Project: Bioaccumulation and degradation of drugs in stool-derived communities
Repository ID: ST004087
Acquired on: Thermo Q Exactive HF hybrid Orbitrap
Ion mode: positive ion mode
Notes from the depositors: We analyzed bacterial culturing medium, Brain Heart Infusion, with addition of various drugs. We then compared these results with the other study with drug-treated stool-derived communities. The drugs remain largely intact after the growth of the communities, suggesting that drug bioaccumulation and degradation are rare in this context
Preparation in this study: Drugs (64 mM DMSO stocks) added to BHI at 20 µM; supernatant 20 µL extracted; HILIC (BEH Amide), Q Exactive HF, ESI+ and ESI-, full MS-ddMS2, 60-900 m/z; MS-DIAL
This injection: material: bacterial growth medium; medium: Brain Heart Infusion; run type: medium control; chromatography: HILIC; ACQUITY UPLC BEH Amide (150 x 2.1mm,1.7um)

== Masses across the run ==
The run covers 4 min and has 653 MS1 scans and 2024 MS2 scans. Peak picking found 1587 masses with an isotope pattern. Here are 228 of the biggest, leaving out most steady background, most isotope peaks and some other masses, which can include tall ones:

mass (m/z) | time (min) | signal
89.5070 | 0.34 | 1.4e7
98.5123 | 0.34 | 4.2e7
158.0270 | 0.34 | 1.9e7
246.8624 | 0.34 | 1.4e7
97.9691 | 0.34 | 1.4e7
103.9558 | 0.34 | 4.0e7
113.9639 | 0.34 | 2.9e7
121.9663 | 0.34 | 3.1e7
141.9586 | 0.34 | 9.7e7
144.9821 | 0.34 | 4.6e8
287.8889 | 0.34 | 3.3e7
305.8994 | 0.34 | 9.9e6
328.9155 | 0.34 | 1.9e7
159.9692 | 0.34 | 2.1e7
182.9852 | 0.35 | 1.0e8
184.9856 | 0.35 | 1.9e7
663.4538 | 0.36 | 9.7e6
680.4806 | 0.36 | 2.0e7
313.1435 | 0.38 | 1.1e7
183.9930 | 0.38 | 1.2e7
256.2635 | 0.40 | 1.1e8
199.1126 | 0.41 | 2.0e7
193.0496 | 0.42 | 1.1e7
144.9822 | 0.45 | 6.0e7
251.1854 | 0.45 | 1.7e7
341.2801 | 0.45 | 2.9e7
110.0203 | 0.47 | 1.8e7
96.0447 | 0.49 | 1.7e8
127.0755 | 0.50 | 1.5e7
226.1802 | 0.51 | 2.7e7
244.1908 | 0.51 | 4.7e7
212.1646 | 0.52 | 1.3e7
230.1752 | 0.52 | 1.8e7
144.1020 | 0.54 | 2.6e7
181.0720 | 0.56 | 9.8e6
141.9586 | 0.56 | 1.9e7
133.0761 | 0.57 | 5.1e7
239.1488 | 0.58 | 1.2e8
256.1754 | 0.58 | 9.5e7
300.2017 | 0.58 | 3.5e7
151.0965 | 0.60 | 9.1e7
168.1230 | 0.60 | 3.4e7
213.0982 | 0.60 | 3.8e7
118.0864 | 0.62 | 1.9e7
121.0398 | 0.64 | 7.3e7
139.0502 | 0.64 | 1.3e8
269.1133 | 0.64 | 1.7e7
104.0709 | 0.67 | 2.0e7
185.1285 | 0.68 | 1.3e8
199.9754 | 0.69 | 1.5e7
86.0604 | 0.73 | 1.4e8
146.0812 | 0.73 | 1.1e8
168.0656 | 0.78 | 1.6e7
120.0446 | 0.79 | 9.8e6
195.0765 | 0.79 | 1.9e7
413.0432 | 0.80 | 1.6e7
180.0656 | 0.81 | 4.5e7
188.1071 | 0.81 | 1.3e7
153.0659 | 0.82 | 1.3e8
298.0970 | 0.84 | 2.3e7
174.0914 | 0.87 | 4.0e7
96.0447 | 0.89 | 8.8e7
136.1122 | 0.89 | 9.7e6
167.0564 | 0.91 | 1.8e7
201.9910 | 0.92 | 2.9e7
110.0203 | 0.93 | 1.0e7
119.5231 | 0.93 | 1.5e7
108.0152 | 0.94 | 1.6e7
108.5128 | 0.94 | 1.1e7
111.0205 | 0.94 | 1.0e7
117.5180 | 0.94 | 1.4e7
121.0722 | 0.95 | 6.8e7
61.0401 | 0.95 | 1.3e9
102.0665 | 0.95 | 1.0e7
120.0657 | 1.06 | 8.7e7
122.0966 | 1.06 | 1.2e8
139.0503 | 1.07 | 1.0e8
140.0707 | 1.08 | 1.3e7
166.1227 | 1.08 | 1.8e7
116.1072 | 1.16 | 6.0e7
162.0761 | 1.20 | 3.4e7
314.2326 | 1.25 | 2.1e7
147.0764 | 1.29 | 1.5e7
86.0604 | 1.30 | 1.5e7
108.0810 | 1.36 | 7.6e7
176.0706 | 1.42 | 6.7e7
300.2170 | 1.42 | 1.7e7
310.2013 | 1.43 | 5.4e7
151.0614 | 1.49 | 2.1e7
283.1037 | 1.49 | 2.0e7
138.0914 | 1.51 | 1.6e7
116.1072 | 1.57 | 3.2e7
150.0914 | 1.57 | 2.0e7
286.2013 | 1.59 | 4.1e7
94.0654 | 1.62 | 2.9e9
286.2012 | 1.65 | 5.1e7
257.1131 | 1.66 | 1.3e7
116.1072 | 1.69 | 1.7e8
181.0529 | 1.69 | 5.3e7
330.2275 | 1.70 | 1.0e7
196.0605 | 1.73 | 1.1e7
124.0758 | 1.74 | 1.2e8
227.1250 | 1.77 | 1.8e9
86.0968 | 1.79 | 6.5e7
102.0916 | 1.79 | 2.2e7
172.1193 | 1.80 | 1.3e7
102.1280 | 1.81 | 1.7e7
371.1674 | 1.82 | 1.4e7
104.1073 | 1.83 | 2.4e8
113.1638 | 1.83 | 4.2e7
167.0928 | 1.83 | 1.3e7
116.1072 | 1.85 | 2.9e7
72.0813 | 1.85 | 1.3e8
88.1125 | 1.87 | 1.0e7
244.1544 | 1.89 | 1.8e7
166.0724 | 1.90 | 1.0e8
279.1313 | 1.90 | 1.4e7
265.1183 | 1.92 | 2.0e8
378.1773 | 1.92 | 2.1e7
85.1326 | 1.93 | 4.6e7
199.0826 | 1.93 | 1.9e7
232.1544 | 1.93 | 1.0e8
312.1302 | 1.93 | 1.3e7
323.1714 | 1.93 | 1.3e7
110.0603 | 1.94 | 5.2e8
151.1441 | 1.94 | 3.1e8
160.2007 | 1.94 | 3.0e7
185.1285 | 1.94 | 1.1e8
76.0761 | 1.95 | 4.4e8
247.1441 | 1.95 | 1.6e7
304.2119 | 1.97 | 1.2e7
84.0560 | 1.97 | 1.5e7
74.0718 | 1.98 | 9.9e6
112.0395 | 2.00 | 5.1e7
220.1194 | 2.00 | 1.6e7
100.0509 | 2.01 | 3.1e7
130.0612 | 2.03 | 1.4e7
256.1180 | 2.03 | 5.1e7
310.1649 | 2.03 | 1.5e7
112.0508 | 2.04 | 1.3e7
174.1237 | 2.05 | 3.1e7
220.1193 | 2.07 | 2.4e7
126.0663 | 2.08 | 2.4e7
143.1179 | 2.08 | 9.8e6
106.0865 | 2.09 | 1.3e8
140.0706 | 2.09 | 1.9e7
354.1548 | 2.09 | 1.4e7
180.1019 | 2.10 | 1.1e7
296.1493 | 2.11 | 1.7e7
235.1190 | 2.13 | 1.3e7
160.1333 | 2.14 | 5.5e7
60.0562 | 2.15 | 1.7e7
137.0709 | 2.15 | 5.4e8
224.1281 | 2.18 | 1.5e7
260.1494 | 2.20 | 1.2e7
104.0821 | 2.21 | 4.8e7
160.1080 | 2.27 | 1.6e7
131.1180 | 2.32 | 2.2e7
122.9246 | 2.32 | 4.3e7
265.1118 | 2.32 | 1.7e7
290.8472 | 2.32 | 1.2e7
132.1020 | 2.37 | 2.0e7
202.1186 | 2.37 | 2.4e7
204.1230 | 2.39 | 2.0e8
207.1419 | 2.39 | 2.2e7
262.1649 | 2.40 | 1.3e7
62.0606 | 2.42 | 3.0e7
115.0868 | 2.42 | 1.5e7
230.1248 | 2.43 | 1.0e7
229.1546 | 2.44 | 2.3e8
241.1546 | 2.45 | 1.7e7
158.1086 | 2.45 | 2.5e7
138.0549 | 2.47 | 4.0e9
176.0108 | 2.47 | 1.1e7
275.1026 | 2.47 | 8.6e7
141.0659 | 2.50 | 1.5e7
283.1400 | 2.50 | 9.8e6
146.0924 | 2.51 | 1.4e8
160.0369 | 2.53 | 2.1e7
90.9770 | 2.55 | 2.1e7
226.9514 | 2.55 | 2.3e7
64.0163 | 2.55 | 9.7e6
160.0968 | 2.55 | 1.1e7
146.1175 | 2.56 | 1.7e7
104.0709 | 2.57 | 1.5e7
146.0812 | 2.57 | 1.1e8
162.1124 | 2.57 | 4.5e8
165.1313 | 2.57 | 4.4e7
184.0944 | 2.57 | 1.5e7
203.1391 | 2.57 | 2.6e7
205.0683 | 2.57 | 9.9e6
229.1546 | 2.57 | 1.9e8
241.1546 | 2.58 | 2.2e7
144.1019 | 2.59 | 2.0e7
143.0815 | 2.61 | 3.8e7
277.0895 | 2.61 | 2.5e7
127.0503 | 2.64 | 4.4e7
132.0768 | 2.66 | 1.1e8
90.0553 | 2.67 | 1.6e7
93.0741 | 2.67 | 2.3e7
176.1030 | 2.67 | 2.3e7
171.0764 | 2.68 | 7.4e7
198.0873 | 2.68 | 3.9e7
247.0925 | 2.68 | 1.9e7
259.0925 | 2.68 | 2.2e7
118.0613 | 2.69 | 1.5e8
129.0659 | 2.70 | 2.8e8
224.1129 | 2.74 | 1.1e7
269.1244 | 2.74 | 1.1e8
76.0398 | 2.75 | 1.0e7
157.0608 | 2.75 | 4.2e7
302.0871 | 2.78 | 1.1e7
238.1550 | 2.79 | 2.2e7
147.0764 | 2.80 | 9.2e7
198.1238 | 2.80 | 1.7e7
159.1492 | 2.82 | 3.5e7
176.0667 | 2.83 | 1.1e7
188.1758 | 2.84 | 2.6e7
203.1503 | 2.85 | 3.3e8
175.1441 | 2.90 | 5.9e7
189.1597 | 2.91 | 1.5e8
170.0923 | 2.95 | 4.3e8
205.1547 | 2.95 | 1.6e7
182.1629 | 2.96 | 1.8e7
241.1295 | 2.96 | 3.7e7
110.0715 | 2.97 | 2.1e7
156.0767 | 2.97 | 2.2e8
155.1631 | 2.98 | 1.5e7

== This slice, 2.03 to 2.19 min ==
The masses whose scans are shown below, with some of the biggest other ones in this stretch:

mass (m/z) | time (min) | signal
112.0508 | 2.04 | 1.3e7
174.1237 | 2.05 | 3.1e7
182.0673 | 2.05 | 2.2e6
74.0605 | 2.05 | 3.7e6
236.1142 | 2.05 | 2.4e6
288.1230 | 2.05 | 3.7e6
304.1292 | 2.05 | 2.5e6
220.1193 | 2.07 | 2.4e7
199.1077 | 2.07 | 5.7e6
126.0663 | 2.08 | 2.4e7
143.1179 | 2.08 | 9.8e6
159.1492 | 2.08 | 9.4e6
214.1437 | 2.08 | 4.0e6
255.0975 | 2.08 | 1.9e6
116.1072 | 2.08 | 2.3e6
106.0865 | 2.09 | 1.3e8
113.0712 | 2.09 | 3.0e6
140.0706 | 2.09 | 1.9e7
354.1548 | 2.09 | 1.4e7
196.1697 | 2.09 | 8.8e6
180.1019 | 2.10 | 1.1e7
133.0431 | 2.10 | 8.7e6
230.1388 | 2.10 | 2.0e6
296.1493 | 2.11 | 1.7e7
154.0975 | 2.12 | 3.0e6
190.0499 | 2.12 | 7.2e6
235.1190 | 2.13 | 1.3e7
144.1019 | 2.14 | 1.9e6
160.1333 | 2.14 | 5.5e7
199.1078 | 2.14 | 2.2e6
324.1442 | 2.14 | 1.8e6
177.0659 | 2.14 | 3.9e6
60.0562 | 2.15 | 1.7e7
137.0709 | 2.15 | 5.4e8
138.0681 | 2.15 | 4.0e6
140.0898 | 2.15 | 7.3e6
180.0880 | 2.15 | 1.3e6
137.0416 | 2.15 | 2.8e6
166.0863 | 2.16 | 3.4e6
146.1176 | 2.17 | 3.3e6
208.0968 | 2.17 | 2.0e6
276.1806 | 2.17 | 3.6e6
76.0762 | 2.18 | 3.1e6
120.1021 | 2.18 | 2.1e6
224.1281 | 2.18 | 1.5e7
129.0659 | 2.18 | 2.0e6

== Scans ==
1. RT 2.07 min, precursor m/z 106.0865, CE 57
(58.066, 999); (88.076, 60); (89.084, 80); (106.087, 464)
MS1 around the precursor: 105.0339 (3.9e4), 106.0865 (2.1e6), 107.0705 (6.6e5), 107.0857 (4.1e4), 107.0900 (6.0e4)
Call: C4H12NO2+; most likely C4H11NO2 as [M+H]+. No structure assigned.
Chance of each structure for C4H11NO2 [M+H]+: 2-hydroxy-N,N-dimethylethanamine oxide, C[N+](C)([O-])CCO, p=0.49 | other, p=0.51
Peak assignments: 58.066 C3H8N+ (CH4O2 lost) | 88.076 C4H10NO+ (H2O lost) | 106.087 C4H12NO2+ (precursor)

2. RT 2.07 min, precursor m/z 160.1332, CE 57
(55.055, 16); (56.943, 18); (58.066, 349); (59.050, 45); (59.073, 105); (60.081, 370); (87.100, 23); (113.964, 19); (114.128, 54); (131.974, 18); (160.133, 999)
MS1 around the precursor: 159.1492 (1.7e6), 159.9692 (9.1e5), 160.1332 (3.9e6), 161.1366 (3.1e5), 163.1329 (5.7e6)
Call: Ion formula C8H18NO2+; adduct and structure open.
Peak assignments: 55.055 C4H7+ (C4H11NO2 lost) | 58.066 C3H8N+ (C5H10O2 lost) | 59.050 C3H7O+ (C5H11NO lost) | 60.081 C3H10N+ (C5H8O2 lost) | 114.128 C7H16N+ (CH2O2 lost) | 160.133 C8H18NO2+ (precursor)

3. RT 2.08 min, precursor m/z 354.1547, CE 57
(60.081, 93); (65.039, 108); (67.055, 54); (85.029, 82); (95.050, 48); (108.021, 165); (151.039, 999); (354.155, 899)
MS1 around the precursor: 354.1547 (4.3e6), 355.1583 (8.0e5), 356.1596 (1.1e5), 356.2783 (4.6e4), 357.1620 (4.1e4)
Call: Ion formula C17H24NO7+; adduct and structure open.
Peak assignments: 60.081 C3H10N+ | 65.039 C5H5+ | 67.055 C5H7+ | 85.029 C4H5O2+ | 95.050 C6H7O+ | 108.021 C6H4O2+• | 151.039 C8H7O3+ | 354.155 C17H24NO7+ (precursor)

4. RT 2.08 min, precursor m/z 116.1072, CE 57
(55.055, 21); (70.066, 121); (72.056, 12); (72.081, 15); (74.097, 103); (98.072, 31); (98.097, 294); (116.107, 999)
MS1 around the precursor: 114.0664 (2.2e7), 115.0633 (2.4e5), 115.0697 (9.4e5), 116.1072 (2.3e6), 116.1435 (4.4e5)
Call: Ion formula C6H14NO+; adduct and structure open.
Peak assignments: 55.055 C4H7+ (C2H7NO lost) | 70.066 C4H8N+ (C2H6O lost) | 72.081 C4H10N+ (C2H4O lost) | 74.097 C4H12N+ (C2H2O lost) | 98.097 C6H12N+ (H2O lost) | 116.107 C6H14NO+ (precursor)

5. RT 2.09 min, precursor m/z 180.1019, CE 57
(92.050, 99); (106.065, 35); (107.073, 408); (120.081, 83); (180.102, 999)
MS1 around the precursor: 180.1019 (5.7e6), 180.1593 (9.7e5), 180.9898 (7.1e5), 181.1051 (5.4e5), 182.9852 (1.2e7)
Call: Ion formula C10H14NO2+; adduct and structure open.
Chance of each structure for C10H14NO2 [M]+: methyl 3-(1-methylpyridin-1-ium-3-yl)propanoate, COC(=O)CCc1ccc[n+](C)c1, p=0.25 | C[n+]1cccc(CCCC(=O)O)c1 (in silico), p=0.05 | C[n+]1ccccc1CCCC(=O)O (in silico), p=0.05 | other, p=0.65
Peak assignments: 92.050 C6H6N+ (C4H8O2 lost) | 106.065 C7H8N+ (C3H6O2 lost) | 107.073 C7H9N+• | 120.081 C8H10N+ (C2H4O2 lost) | 180.102 C10H14NO2+ (precursor)

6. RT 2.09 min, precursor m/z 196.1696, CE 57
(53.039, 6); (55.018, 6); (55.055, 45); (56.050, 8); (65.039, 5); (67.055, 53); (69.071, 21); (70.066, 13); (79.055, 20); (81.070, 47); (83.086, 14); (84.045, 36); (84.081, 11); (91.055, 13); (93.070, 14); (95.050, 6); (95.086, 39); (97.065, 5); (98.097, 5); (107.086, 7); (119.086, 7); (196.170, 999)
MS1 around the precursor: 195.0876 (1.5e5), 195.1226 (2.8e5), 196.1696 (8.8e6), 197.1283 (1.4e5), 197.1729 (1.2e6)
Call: C12H22NO+; most likely C12H21NO as [M+H]+. No structure assigned.
Chance of each structure for C12H21NO [M+H]+: 5-[(E)-oct-1-enyl]pyrrolidin-2-one, CCCCCCC=CC1CCC(=O)N1, p=0.16 | other, p=0.84
Peak assignments: 53.039 C4H5+ (C8H17NO lost) | 55.018 C3H3O+ (C9H19N lost) | 55.055 C4H7+ (C8H15NO lost) | 56.050 C3H6N+ (C9H16O lost) | 65.039 C5H5+ (C7H17NO lost) | 67.055 C5H7+ (C7H15NO lost) | 69.071 C5H9+ (C7H13NO lost) | 70.066 C4H8N+ (C8H14O lost) | 79.055 C6H7+ (C6H15NO lost) | 81.070 C6H9+ (C6H13NO lost) | 83.086 C6H11+ (C6H11NO lost) | 84.045 C4H6NO+ (C8H16 lost) | 84.081 C5H10N+ (C7H12O lost) | 91.055 C7H7+ | 93.070 C7H9+ (C5H13NO lost) | 95.050 C6H7O+ (C6H15N lost) | 95.086 C7H11+ (C5H11NO lost) | 97.065 C6H9O+ (C6H13N lost) | 98.097 C6H12N+ (C6H10O lost) | 107.086 C8H11+ (C4H11NO lost) | 119.086 C9H11+ | 196.170 C12H22NO+ (precursor)

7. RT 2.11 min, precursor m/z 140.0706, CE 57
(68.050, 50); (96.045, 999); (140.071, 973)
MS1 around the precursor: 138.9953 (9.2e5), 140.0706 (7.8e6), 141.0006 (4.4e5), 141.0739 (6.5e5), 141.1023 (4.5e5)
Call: Ion formula C7H10NO2+; adduct and structure open.
Chance of each structure for C7H9NO2 [M+H]+: 2-pyridin-3-yloxyethanol, OCCOc1cccnc1, p=0.14 | other, p=0.86
Peak assignments: 68.050 C4H6N+ (C3H4O2 lost) | 96.045 C5H6NO+ (C2H4O lost) | 140.071 C7H10NO2+ (precursor)

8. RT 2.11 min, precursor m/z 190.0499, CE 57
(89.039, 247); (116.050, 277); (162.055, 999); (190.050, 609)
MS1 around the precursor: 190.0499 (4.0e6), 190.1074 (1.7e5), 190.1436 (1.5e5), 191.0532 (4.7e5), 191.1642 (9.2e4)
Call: [M+H]+ of C10H7NO3, probably Kynurenic acid, O=C(O)c1cc(=O)c2ccccc2[nH]1.
Chance of each structure for C10H7NO3 [M+H]+: Kynurenic acid, O=C(O)c1cc(=O)c2ccccc2[nH]1, p=0.81 | 8-hydroxy-2-quinolinecarboxylic acid, O=C(O)c1ccc2cccc(O)c2n1, p=0.03 | other, p=0.16
Peak assignments: 89.039 C7H5+ (C3H3NO3 lost) | 116.050 C8H6N+ (C2H2O3 lost) | 162.055 C9H8NO2+ (CO lost) | 190.050 C10H8NO3+ (precursor)

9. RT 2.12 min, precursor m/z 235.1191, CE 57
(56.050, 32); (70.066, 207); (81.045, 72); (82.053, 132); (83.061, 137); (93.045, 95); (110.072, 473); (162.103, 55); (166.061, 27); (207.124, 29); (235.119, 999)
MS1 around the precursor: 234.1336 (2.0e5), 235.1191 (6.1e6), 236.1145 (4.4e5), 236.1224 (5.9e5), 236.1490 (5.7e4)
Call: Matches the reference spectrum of Cyclo(his-pro). Formula C11H14N4O2, ion [M+H]+, structure O=C1NC(Cc2cnc[nH]2)C(=O)N2CCCC12.
Peak assignments: 56.050 C3H6N+ (C8H9N3O2 lost) | 70.066 C4H8N+ pyrrolinium (proline/pyrrolidine immonium) | 81.045 C4H5N2+ (*Cc1cnc[nH]1) | 83.061 C4H7N2+ (*Cc1cnc[nH]1) | 93.045 C5H5N2+ (C6H10N2O2 lost) | 110.072 C5H8N3+ histidine immonium | 162.103 C9H12N3+ (C2H3NO2 lost) | 166.061 C7H8N3O2+ (C4H7N lost) | 207.124 C10H15N4O+ (CO lost) | 235.119 C11H15N4O2+ (precursor)

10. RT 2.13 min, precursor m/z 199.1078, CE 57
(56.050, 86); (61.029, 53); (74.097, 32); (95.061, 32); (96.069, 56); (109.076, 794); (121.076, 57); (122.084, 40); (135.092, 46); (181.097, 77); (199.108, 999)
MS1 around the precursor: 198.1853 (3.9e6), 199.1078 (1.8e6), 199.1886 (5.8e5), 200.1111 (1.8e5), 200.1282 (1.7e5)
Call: Ion formula C9H15N2O3+; adduct and structure open.
Peak assignments: 56.050 C3H6N+ (C6H9NO3 lost) | 61.029 C2H5O2+ (C7H10N2O lost) | 74.097 C4H12N+ (C5H3NO3 lost) | 95.061 C5H7N2+ (C4H8O3 lost) | 109.076 C6H9N2+ (C3H6O3 lost) | 121.076 C7H9N2+ (C2H6O3 lost) | 135.092 C8H11N2+ (CH2O2 + H2O lost) | 181.097 C9H13N2O2+ (H2O lost) | 199.108 C9H15N2O3+ (precursor)

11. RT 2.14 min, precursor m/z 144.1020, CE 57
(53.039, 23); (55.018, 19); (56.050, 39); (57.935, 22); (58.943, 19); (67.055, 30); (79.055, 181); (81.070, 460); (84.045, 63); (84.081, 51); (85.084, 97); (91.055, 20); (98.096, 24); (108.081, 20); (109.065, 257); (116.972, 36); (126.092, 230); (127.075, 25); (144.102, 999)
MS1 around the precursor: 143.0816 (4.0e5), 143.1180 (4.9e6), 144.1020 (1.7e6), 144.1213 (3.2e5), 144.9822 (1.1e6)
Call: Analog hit: Aminocaproic acid | NCCCCCC(=O)O | [M+H]+ | delta +12.0000 | +C. That gives C7H13NO2 ([M+H]+). Treat the relationship as a lead only.
Peak assignments: 53.039 C4H5+ (C3H9NO2 lost) | 55.018 C3H3O+ (C4H11NO lost) | 56.050 C3H6N+ (C4H8O2 lost) | 67.055 C5H7+ (C2H7NO2 lost) | 79.055 C6H7+ | 81.070 C6H9+ (CH5NO2 lost) | 84.081 C5H10N+ (C2H4O2 lost) | 91.055 C7H7+ (2 H2O + NH3 lost) | 98.096 C6H12N+ (CH2O2 lost) | 108.081 C7H10N+ (2 H2O lost) | 109.065 C7H9O+ (H2O + NH3 lost) | 126.092 C7H12NO+ (H2O lost) | 127.075 C7H11O2+ (NH3 lost) | 144.102 C7H14NO2+ (precursor)

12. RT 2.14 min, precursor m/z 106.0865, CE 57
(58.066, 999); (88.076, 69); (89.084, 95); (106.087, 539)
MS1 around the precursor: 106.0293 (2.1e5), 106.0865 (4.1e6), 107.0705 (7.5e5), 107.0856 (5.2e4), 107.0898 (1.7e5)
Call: Ion formula C4H12NO2+; adduct and structure open. May be an in-source fragment.
Peak assignments: 58.066 C3H8N+ (CH4O2 lost) | 88.076 C4H10NO+ (H2O lost) | 106.087 C4H12NO2+ (precursor)

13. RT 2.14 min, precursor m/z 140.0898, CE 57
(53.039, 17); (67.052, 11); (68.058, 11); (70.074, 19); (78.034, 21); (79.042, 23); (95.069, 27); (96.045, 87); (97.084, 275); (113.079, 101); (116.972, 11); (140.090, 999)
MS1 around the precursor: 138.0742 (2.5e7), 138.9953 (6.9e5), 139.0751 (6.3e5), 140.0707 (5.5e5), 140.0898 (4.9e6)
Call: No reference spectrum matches. Formula: undetermined. Losses from the precursor: HCN to 113.079, HNCO to 97.084.

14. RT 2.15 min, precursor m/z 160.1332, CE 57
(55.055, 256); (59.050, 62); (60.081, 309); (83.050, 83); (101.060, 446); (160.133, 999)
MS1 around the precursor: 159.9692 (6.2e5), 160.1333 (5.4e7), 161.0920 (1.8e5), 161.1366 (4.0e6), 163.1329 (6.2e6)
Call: Ion formula C8H18NO2+; adduct and structure open.
Peak assignments: 55.055 C4H7+ (C4H11NO2 lost) | 59.050 C3H7O+ (C5H11NO lost) | 60.081 C3H10N+ (C5H8O2 lost) | 83.050 C5H7O+ | 101.060 C5H9O2+ (C3H9N lost) | 160.133 C8H18NO2+ (precursor)

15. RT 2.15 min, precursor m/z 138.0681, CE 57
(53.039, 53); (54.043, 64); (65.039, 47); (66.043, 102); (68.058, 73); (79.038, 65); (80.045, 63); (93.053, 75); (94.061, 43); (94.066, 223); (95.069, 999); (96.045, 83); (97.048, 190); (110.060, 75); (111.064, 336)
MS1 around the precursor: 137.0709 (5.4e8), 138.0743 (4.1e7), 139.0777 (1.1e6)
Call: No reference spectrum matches. Formula: undetermined. Fragments with one fitting formula: 110.060 C6H8NO+, 96.045 C5H6NO+, 53.039 C4H5+. The spectrum may be mixed.

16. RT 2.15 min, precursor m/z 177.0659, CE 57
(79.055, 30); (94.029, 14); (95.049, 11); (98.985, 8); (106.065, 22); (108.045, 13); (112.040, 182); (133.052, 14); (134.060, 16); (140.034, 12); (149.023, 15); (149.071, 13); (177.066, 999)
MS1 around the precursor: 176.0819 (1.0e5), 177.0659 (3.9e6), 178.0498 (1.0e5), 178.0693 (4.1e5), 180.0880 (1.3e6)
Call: Ion formula C9H9N2O2+; adduct and structure open. Class: Pyridines and derivatives.
Peak assignments: 79.055 C6H7+ (C3H2N2O2 lost) | 94.029 C5H4NO+ (C4H5NO lost) | 95.049 C6H7O+ (C3H2N2O lost) | 106.065 C7H8N+ (C2HNO2 lost) | 108.045 C6H6NO+ (C3H3NO lost) | 112.040 C5H6NO2+ (C4H3N lost) | 134.060 C8H8NO+ (HNCO lost) | 149.071 C8H9N2O+ (CO lost) | 177.066 C9H9N2O2+ (precursor)

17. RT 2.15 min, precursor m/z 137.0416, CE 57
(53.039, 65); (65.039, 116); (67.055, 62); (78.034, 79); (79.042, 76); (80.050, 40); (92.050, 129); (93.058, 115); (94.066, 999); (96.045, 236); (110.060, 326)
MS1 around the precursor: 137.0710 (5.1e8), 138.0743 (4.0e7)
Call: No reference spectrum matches. Formula: undetermined. Fragments with one fitting formula: 65.039 C5H5+, 53.039 C4H5+. The spectrum may be mixed.

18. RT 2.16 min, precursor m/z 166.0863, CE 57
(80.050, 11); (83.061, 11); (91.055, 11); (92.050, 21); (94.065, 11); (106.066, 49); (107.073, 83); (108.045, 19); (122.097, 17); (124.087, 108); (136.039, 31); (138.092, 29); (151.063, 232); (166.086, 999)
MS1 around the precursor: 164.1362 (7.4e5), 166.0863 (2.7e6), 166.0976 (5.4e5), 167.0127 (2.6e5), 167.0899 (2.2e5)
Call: C9H12NO2+; most likely C9H11NO2 as [M+H]+. No structure assigned.
Peak assignments: 80.050 C5H6N+ (C4H6O2 lost) | 91.055 C7H7+ (C2H5NO2 lost) | 92.050 C6H6N+ (C3H6O2 lost) | 94.065 C6H8N+ (C3H4O2 lost) | 106.066 C7H8N+ (C2H4O2 lost) | 107.073 C7H9N+• | 108.045 C6H6NO+ (C3H6O lost) | 122.097 C8H12N+ (CO2 lost) | 136.039 C7H6NO2+ (C2H6 lost) | 138.092 C8H12NO+ (CO lost) | 151.063 C8H9NO2+• | 166.086 C9H12NO2+ (precursor)

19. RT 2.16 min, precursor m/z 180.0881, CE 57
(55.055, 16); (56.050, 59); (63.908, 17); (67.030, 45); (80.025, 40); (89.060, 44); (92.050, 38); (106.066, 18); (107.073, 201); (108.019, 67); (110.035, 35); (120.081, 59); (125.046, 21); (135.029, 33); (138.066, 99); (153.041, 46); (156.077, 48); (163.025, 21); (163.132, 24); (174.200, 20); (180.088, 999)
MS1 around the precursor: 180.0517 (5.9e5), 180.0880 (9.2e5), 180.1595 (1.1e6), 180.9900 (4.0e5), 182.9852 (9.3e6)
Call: C7H10N5O+; most likely C7H9N5O as [M+H]+. No structure assigned. The spectrum may be mixed.

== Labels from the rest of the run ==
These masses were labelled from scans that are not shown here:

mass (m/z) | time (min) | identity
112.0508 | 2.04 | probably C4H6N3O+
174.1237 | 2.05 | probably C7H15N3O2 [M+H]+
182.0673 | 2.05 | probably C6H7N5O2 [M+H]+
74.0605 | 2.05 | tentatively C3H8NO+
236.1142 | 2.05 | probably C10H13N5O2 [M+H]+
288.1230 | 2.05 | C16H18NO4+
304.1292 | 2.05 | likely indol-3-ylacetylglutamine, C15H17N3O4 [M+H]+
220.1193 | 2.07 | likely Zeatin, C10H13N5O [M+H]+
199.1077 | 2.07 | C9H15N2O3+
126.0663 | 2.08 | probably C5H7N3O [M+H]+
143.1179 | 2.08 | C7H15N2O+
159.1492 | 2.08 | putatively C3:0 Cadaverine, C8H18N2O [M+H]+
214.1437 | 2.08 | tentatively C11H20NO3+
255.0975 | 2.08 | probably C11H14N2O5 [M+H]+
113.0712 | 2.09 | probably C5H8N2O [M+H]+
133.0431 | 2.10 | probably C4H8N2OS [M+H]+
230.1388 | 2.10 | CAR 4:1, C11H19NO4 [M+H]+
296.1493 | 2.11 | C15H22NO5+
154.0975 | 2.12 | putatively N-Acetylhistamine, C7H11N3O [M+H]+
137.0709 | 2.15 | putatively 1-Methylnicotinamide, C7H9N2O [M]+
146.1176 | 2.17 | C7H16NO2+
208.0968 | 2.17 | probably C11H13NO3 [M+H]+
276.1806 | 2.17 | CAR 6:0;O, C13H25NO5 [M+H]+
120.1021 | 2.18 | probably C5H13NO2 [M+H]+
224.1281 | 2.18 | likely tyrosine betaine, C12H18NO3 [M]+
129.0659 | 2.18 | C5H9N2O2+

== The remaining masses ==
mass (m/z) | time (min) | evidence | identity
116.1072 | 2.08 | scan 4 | C6H14NO+
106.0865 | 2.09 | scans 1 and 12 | probably C4H11NO2 [M+H]+
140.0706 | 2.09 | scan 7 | C7H10NO2+
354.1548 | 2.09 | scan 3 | C17H24NO7+
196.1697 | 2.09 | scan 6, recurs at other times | probably C12H21NO [M+H]+ (perhaps background, or a peak's tail)
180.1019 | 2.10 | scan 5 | C10H14NO2+
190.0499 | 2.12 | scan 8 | likely Kynurenic acid, C10H7NO3 [M+H]+
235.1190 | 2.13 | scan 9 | putatively Cyclo(his-pro), C11H14N4O2 [M+H]+
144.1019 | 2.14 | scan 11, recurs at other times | probably C7H13NO2 [M+H]+ (perhaps background, or a peak's tail)
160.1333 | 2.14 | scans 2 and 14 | C8H18NO2+
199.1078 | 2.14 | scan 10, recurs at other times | C9H15N2O3+ (perhaps background, or a peak's tail)
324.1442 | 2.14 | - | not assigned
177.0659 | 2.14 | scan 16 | C9H9N2O2+
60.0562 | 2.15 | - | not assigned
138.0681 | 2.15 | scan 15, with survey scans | probably an isotope peak of 137.0709
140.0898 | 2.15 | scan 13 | not assigned
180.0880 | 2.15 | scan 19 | probably C7H9N5O [M+H]+ (the spectrum may be mixed)
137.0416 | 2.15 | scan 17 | not assigned
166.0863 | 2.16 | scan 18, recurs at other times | probably C9H11NO2 [M+H]+ (perhaps background, or a peak's tail)
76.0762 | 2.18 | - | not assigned